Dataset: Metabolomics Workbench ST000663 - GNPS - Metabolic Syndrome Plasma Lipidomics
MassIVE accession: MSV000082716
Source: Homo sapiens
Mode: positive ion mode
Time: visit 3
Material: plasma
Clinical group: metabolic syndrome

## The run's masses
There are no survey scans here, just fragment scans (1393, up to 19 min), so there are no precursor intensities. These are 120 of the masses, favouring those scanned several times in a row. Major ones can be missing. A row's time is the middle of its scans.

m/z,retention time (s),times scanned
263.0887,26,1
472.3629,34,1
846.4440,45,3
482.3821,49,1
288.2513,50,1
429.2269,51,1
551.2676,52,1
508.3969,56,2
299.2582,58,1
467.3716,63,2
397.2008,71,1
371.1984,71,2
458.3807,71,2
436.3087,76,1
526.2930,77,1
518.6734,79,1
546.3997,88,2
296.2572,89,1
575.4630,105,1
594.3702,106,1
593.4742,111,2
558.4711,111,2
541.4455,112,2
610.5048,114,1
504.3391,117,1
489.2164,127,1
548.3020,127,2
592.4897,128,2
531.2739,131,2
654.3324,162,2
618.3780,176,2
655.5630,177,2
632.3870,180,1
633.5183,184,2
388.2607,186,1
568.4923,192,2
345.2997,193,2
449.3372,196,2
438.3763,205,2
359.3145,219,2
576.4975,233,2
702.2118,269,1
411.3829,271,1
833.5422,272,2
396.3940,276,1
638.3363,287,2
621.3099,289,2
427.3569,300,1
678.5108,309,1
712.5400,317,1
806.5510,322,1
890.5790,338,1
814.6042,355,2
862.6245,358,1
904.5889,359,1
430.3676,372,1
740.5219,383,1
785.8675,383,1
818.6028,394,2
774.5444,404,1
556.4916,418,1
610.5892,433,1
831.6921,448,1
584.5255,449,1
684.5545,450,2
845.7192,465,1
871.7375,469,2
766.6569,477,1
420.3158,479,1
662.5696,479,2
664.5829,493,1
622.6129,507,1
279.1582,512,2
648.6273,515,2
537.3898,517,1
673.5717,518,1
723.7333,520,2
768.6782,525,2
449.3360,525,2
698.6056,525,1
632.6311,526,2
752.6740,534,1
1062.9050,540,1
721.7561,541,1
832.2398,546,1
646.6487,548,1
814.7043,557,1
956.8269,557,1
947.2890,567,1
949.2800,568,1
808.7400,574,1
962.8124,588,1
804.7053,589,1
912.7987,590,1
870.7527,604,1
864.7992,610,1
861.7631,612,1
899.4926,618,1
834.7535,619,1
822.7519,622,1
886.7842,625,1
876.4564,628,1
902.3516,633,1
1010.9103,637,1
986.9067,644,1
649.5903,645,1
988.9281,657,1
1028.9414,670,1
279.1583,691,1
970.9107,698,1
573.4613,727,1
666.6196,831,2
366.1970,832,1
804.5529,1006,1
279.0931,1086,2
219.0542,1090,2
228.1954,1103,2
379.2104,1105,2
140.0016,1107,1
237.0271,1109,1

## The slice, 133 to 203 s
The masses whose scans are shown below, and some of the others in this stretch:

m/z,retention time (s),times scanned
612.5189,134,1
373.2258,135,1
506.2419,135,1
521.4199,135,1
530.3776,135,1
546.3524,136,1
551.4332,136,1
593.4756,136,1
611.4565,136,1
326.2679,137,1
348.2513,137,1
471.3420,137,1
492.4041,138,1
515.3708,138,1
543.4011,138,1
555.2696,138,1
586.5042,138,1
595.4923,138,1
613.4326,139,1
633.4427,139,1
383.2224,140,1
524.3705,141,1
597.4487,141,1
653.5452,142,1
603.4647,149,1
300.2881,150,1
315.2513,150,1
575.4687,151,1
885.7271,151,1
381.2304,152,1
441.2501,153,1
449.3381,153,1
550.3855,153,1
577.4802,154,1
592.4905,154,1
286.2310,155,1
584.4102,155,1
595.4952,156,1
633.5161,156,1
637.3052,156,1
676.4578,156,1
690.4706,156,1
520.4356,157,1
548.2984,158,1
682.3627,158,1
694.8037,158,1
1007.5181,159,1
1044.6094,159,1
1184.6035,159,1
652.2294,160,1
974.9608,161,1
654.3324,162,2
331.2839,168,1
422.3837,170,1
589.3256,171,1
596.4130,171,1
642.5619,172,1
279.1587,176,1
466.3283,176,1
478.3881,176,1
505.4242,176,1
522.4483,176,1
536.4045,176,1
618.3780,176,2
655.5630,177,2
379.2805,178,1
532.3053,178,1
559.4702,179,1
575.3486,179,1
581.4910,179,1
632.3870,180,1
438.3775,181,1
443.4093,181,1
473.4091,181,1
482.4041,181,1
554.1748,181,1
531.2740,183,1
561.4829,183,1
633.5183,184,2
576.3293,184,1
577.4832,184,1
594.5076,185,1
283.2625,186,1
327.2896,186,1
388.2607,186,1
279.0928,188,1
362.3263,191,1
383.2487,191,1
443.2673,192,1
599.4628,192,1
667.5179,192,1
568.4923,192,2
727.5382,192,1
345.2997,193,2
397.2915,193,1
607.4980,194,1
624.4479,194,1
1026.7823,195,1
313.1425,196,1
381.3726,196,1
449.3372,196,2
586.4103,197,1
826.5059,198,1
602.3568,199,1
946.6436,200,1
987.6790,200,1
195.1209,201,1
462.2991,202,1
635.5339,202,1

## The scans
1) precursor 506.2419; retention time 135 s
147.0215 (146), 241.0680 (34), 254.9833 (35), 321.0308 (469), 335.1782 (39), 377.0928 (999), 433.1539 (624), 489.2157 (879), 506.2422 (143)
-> Likely formula C23H38O7P2 ([M+NH4]+, ion C23H42NO7P2+). (p = 0.81).
Assigned peaks: 147.0215: C5H8O3P+ | 321.0308: C11H15O7P2+ | 377.0928: C15H23O7P2+ | 433.1539: C19H31O7P2+ | 489.2157: C23H39O7P2+ | 506.2422: C23H42NO7P2+ precursor
Chance of each structure for C23H38O7P2 [M+NH4]+: CC(C)(C)c1cc(C(C)(C)C)c(OP2OCC3(CO2)COP(=O)(O)OC3)c(C(C)(C)C)c1 (in silico) 18% | other 82%

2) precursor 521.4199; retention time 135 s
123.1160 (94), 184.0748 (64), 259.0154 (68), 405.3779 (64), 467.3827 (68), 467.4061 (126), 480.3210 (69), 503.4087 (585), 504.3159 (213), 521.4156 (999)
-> Neutral losses: H2O to 503.4087.

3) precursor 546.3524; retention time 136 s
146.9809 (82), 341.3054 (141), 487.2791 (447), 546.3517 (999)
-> Probably LPC 18:0, C26H54NO7P, as [M+Na]+. (p = 0.74).
Assigned peaks: 146.9809: C2H5NaO4P+ | 341.3054: C21H41O3+ | 487.2791: C23H45NaO7P+ | 546.3517: C26H54NNaO7P+ precursor

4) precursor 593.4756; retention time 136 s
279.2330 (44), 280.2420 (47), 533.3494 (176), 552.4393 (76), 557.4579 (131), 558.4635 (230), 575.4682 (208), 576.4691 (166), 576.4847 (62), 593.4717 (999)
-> Neutral losses: H2O to 575.4682, 2 H2O to 557.4579.

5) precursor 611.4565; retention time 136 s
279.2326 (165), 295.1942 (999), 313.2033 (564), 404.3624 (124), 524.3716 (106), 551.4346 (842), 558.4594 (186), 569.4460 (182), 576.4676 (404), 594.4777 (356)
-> Neutral losses: C2H2O to 569.4460, C2H4O2 to 551.4346.

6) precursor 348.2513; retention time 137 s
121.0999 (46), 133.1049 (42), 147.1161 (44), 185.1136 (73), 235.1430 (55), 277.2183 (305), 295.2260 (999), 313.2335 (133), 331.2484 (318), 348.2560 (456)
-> Best ion formula, uncertain: C19H35NNaO3+. Another ion of the same compound would help confirm this. (p = 0.61).
Assigned peaks: 147.1161: C11H15+ | 185.1136: C8H18NaO3+ | 277.2183: C18H29O2+

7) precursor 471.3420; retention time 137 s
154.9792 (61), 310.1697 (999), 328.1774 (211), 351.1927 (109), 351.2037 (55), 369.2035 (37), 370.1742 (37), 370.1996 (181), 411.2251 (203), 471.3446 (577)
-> Best ion formula, uncertain: C28H48NaO4+. Another ion of the same compound would help confirm this. Much of the strong signal is not assigned to this ion.

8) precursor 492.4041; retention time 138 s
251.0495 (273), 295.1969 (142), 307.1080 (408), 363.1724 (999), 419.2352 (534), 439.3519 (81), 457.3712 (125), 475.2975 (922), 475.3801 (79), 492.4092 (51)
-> Best ion formula, uncertain: C30H54NO4+. This spectrum alone may not be enough to confirm it. Much of the strong signal is not assigned to this ion.

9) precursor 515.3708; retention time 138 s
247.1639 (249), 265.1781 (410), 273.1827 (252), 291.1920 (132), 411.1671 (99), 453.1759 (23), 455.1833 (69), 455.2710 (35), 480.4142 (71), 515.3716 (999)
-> Best ion formula, uncertain: C30H52NaO5+. This scan alone may not settle the call. (p = 0.73).
Assigned peaks: 273.1827: C16H26NaO2+ | 291.1920: C16H28NaO3+ | 515.3716: C30H52NaO5+ precursor

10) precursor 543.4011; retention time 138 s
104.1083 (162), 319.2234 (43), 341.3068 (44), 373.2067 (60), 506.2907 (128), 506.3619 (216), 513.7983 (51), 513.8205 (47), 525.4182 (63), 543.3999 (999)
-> Best ion formula, uncertain: C32H56NaO5+. Another ion of the same compound would help confirm this.

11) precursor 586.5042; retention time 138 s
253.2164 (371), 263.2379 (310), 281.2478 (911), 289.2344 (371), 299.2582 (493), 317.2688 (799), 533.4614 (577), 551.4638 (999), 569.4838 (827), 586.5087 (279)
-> Composition C34H68NO6+; not identified further. (p = 0.96).
Assigned peaks: 253.2164: C16H29O2+ | 263.2379: C18H31O+ | 281.2478: C18H33O2+ | 299.2582: C18H35O3+ | 317.2688: C18H37O4+ | 551.4638: C34H63O5+ | 586.5087: C34H68NO6+ precursor

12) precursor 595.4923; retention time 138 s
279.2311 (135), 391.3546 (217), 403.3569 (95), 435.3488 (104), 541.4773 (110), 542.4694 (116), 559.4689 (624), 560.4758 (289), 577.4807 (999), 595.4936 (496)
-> Likely formula C36H66O6 ([M+H]+, ion C36H67O6+). (p = 0.84).
Assigned peaks: 279.2311: C18H31O2+ | 391.3546: C26H47O2+ | 403.3569: C27H47O2+ | 435.3488: C27H47O4+ | 542.4694: C36H62O3+• | 559.4689: C36H63O4+ | 577.4807: C36H65O5+ | 595.4936: C36H67O6+ precursor

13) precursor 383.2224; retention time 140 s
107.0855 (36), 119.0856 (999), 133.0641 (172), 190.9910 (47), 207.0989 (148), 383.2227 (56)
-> Composition C24H31O4+; not identified further. (p = 0.94).
Assigned peaks: 119.0856: C9H11+ | 133.0641: C9H9O+ | 383.2227: C24H31O4+ precursor

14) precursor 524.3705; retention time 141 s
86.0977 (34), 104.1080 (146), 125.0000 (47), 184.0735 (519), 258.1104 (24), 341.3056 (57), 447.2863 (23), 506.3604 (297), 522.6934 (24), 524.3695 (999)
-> Appears at about the same time as scan 3, and together they fit one molecule, C26H54NO7P, as [M+Na]+ there and [M+H]+ here. Lipid: LPC 18:0 (C26H54NO7P, [M+H]+).
Assigned peaks: 104.1080: C5H14NO+ | 125.0000: C2H6O4P+ | 184.0735: C5H15NO4P+ | 258.1104: C8H21NO6P+ | 341.3056: C21H41O3+ | 447.2863: C23H44O6P+ | 506.3604: C26H53NO6P+ | 524.3695: C26H55NO7P+ precursor

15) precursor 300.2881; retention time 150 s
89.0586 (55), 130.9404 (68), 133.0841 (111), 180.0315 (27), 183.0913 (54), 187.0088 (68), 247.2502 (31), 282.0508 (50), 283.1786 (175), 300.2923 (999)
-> Best ion formula, uncertain: C18H38NO2+.

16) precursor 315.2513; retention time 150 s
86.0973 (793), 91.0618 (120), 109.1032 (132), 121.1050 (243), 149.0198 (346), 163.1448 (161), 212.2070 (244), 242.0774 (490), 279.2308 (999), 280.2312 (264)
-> Neutral losses: 2 H2O to 279.2308. By mass alone: 86.0973 C5H12N+.

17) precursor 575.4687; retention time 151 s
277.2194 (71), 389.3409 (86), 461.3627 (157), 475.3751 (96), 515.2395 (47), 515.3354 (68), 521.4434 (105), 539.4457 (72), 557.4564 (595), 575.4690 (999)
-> Best ion formula, uncertain: C36H63O5+. This scan alone may not settle the call. (p = 0.77).
Assigned peaks: 389.3409: C26H45O2+ | 461.3627: C29H49O4+ | 475.3751: C30H51O4+ | 539.4457: C36H59O3+ | 557.4564: C36H61O4+ | 575.4690: C36H63O5+ precursor

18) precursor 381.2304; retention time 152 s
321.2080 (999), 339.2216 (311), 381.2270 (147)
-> Neutral losses: C2H2O to 339.2216. Tentative formulas, best first: C18H37O6S+ 0.37.

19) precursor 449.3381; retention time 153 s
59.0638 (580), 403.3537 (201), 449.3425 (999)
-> Composition C29H46NaO2+; not identified further. Another ion of the same compound would help confirm this.

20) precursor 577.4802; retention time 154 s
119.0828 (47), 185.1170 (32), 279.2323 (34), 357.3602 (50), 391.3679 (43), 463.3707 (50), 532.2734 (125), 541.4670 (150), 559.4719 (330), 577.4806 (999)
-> Likely formula C36H64O5 ([M+H]+, ion C36H65O5+).

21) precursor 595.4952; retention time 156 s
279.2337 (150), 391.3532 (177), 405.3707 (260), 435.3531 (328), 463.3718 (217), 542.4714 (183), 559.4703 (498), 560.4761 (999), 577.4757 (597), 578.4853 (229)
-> Best ion formula, uncertain: C36H67O6+. This scan alone may not settle the call. (p = 0.78).
Assigned peaks: 279.2337: C18H31O2+ | 405.3707: C27H49O2+ | 542.4714: C36H62O3+• | 559.4703: C36H63O4+ | 560.4761: C36H64O4+•

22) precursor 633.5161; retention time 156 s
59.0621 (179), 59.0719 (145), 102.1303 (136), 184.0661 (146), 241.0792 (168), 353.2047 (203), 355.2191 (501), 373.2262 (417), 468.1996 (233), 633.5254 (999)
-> Best ion formula, uncertain: C38H69N2O5+. Another ion of the same compound would help confirm this.

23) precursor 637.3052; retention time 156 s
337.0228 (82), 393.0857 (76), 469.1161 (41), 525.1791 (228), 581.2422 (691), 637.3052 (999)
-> Best ion formula, uncertain: C33H51O8P2+. Another ion of the same compound would help confirm this. (p = 0.76).
Assigned peaks: 393.0857: C15H23O8P2+ | 469.1161: C21H27O8P2+ | 525.1791: C25H35O8P2+ | 581.2422: C29H43O8P2+ | 637.3052: C33H51O8P2+ precursor

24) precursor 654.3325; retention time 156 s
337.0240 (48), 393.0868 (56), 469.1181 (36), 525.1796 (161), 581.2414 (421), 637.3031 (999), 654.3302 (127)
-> Tentatively CC(C)(C)c1ccc(OP2(=O)OCC3(CO2)COP(=O)(Oc2ccc(C(C)(C)C)cc2C(C)(C)C)OC3)c(C(C)(C)C)c1 (C33H50O8P2, [M+NH4]+). (p = 0.63).
Assigned peaks: 393.0868: C15H23O8P2+ | 525.1796: C25H35O8P2+ | 581.2414: C29H43O8P2+ | 637.3031: C33H51O8P2+ | 654.3302: C33H54NO8P2+ precursor
Chance of each structure for C33H50O8P2 [M+NH4]+: CC(C)(C)c1ccc(OP2(=O)OCC3(CO2)COP(=O)(Oc2ccc(C(C)(C)C)cc2C(C)(C)C)OC3)c(C(C)(C)C)c1 63% | other 37%

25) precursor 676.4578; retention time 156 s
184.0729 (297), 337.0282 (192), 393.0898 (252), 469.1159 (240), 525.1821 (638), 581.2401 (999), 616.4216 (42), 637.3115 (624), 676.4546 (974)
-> Best ion formula, uncertain: C35H67NO9P+.

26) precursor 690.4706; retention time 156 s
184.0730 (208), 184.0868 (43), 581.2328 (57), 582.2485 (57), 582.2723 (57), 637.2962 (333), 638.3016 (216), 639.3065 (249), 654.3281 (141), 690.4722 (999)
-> Best ion formula, uncertain: C36H69NO9P+.

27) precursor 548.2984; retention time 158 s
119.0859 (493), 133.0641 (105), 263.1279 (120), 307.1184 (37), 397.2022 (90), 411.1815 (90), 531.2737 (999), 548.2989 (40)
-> Likely formula C33H38O6 ([M+NH4]+, ion C33H42NO6+). (p = 0.90).
Assigned peaks: 119.0859: C9H11+ | 133.0641: C9H9O+ | 263.1279: C15H19O4+ | 397.2022: C24H29O5+ | 411.1815: C24H27O6+ | 531.2737: C33H39O6+ | 548.2989: C33H42NO6+ precursor

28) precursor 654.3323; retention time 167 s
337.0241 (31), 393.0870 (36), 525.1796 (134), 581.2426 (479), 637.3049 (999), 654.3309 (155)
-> Tentatively CC(C)(C)c1ccc(OP2(=O)OCC3(CO2)COP(=O)(Oc2ccc(C(C)(C)C)cc2C(C)(C)C)OC3)c(C(C)(C)C)c1 (C33H50O8P2, [M+NH4]+). (p = 0.63).
Assigned peaks: 525.1796: C25H35O8P2+ | 581.2426: C29H43O8P2+ | 637.3049: C33H51O8P2+ | 654.3309: C33H54NO8P2+ precursor
Chance of each structure for C33H50O8P2 [M+NH4]+: CC(C)(C)c1ccc(OP2(=O)OCC3(CO2)COP(=O)(Oc2ccc(C(C)(C)C)cc2C(C)(C)C)OC3)c(C(C)(C)C)c1 63% | other 37%

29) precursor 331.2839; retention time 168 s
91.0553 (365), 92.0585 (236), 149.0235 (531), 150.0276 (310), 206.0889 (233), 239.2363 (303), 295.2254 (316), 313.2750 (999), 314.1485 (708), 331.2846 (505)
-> Tentatively the lipid MG 16:0 (C19H38O4, [M+H]+).

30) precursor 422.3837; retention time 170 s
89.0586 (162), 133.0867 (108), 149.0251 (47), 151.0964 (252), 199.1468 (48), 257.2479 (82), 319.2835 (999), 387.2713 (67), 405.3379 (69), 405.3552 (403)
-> Likely formula C23H48O5 ([M+NH4]+, ion C23H52NO5+). (p = 0.96).
Assigned peaks: 151.0964: C6H15O4+ | 319.2835: C18H39O4+ | 405.3552: C23H49O5+

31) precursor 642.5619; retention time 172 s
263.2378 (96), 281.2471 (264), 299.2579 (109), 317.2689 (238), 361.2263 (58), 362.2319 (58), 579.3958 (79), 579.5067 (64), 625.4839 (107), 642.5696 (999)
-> Tentative formulas, best first: C38H76NO6+ 0.16.

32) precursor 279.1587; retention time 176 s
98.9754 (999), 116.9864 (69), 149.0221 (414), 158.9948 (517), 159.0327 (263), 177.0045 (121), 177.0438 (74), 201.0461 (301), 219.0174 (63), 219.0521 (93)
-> Likely calcium adduct ion: CaC10H27N2O4+. (p = 0.73)

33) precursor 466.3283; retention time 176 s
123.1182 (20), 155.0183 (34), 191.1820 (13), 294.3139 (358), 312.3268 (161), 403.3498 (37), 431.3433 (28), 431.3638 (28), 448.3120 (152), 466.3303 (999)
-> Composition C23H49NO6P+; not identified further. This scan alone may not settle the call. (p = 0.95).
Assigned peaks: 294.3139: C20H40N+ | 312.3268: C20H42NO+ | 466.3303: C23H49NO6P+ precursor

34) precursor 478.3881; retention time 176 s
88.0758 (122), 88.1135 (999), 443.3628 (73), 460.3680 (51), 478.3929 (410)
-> Composition C29H52NO4+; not identified further. This scan alone may not settle the call.

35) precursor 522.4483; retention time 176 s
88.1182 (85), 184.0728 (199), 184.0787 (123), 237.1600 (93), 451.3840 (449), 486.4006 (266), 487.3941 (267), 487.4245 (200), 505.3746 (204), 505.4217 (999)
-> Neutral losses: NH3 to 505.4217. Tentative formulas, best first: C32H60NO4+ 0.40.

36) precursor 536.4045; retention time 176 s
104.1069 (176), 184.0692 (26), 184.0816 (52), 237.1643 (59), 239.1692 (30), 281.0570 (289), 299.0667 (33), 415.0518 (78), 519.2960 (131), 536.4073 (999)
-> Best ion formula, uncertain: C28H59NO6P+.

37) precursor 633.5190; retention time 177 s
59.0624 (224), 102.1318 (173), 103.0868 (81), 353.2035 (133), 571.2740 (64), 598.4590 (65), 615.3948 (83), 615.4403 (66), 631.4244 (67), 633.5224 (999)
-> By mass alone: 103.0868 C4H11N2O+.

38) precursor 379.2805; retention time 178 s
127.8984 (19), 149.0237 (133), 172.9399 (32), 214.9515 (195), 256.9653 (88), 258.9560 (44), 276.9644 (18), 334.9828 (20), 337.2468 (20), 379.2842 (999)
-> Composition C21H40NaO4+; not identified further. Another ion of the same compound would help confirm this.

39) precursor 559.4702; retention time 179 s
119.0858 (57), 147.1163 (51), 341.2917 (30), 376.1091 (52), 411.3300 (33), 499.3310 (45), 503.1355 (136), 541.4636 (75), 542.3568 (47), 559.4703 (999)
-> Best ion formula, uncertain: C36H63O4+. Another ion of the same compound would help confirm this.

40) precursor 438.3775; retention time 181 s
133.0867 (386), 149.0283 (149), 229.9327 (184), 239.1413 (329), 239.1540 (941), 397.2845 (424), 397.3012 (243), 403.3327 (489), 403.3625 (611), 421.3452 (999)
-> By mass alone: 133.0867 C6H13O3+.

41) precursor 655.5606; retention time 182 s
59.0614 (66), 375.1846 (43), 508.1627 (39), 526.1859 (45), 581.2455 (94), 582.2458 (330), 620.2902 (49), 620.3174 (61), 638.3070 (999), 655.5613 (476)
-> Best ion formula, uncertain: C38H75N2O6+. Another ion of the same compound would help confirm this. Much of the strong signal is not assigned to this ion.

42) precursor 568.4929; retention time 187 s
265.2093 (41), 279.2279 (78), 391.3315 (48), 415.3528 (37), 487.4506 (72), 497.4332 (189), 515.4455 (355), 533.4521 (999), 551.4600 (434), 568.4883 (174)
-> Best ion formula, uncertain: C34H66NO5+. This scan alone may not settle the call.

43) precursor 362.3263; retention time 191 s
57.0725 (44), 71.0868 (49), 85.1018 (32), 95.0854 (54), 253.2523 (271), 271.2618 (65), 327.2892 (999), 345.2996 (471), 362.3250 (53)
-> Probably MG 17:0, C20H40O4, as [M+NH4]+. (p = 0.83).
Assigned peaks: 71.0868: C5H11+ | 95.0854: C7H11+ | 253.2523: C17H33O+ | 271.2618: C17H35O2+ | 327.2892: C20H39O3+ | 345.2996: C20H41O4+ | 362.3250: C20H44NO4+ precursor

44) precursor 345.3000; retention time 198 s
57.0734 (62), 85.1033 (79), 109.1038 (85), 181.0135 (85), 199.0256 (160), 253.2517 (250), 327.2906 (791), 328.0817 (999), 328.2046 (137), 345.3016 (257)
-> Appears at about the same time as scan 43, and together they fit one molecule, C20H40O4, as [M+NH4]+ there and [M+H]+ here. That would make the ion C20H41O4+.

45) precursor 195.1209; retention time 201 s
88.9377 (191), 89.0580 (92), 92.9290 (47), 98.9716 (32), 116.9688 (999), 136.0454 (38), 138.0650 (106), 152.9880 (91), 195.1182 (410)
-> Likely inorganic or metal-containing ion. (p = 0.80)

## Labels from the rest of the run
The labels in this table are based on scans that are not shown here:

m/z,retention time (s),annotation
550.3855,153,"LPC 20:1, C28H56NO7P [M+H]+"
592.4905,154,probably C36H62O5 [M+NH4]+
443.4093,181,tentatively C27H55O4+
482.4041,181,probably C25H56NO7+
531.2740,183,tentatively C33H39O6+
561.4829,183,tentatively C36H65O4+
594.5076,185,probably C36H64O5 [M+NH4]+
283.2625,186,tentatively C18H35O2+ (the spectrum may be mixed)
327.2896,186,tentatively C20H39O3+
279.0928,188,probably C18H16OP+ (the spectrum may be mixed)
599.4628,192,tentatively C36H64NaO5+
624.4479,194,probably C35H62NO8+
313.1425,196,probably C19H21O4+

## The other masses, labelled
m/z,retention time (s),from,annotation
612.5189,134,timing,probably [M+NH4]+ of the molecule that gives 595.4923 (C36H66O6)
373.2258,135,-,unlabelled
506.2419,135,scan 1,probably C23H38O7P2 [M+NH4]+
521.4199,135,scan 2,unlabelled
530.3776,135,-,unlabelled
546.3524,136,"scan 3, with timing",probably [M+Na]+ of the molecule that gives 524.3705 (LPC 18:0)
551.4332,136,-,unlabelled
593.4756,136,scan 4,unlabelled
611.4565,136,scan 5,unlabelled
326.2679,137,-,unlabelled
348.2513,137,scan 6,tentatively C19H35NNaO3+
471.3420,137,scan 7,tentatively C28H48NaO4+ (the spectrum may be mixed)
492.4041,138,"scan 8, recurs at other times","tentatively C30H54NO4+ (the spectrum may be mixed) (perhaps background, or a peak's tail)"
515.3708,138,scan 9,tentatively C30H52NaO5+
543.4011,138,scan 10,tentatively C32H56NaO5+
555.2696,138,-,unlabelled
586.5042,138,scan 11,C34H68NO6+
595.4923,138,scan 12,probably C36H66O6 [M+H]+
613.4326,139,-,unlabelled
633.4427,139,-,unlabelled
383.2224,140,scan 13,C24H31O4+
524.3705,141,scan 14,"LPC 18:0, C26H54NO7P [M+H]+"
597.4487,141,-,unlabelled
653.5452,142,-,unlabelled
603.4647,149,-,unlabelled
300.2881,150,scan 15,tentatively C18H38NO2+
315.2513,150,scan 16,unlabelled
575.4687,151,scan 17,tentatively C36H63O5+
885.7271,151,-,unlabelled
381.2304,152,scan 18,unlabelled
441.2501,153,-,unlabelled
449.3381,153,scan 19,probably C29H46NaO2+
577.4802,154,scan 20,probably C36H64O5 [M+H]+
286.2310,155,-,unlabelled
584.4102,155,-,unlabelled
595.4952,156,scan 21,tentatively C36H67O6+
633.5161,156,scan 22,tentatively C38H69N2O5+
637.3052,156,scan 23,tentatively C33H51O8P2+
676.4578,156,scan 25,tentatively C35H67NO9P+
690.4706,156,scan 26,tentatively C36H69NO9P+
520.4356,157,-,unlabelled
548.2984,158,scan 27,probably C33H38O6 [M+NH4]+
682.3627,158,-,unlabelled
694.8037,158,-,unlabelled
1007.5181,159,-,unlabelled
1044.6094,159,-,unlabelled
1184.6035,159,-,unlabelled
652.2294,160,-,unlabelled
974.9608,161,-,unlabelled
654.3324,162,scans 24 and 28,"tentatively CC(C)(C)c1ccc(OP2(=O)OCC3(CO2)COP(=O)(Oc2ccc(C(C)(C)C)cc2C(C)(C)C)OC3)c(C(C)(C)C)c1, C33H50O8P2 [M+NH4]+, usually a lab contaminant"
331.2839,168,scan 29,"tentatively MG 16:0, C19H38O4 [M+H]+"
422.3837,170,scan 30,probably C23H48O5 [M+NH4]+
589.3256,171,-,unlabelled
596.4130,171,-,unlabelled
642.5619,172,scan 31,unlabelled
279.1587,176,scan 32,probably a calcium adduct ion
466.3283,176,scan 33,probably C23H49NO6P+
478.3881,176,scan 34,probably C29H52NO4+
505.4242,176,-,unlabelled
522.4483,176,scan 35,unlabelled
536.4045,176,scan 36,tentatively C28H59NO6P+
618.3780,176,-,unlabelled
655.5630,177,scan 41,tentatively C38H75N2O6+ (the spectrum may be mixed)
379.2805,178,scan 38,probably C21H40NaO4+
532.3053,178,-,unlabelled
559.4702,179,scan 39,tentatively C36H63O4+
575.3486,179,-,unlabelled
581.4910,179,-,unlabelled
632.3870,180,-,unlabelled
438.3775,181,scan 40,unlabelled
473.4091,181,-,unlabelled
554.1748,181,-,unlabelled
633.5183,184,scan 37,unlabelled
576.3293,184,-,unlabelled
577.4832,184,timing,probably [M+H]+ of the molecule that gives 594.5076 (C36H64O5)
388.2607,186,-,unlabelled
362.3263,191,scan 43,"likely MG 17:0, C20H40O4 [M+NH4]+"
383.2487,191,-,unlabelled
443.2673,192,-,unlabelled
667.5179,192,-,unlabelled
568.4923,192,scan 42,tentatively C34H66NO5+
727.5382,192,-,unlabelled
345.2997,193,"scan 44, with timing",probably [M+H]+ of the molecule that gives 362.3263 (likely MG 17:0)
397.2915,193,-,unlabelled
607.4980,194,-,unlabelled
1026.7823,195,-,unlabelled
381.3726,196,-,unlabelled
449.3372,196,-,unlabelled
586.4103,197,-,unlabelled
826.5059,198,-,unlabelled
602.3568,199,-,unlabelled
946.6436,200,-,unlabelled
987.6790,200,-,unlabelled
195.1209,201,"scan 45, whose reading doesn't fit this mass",unlabelled
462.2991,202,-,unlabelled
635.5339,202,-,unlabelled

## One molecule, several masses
- At 138 s, 2 masses probably come from one molecule, C36H66O6: 595.4923 [M+H]+ and 612.5189 [M+NH4]+.
- At 141 s, 2 masses probably come from one molecule, LPC 18:0 (C26H54NO7P): 524.3705 [M+H]+ and 546.3524 [M+Na]+.
- At 185 s, 2 masses probably come from one molecule, C36H64O5: 594.5076 [M+NH4]+ and 577.4832 [M+H]+.
- At 191 s, 2 masses probably come from one molecule, likely MG 17:0 (C20H40O4): 362.3263 [M+NH4]+ and 345.2997 [M+H]+.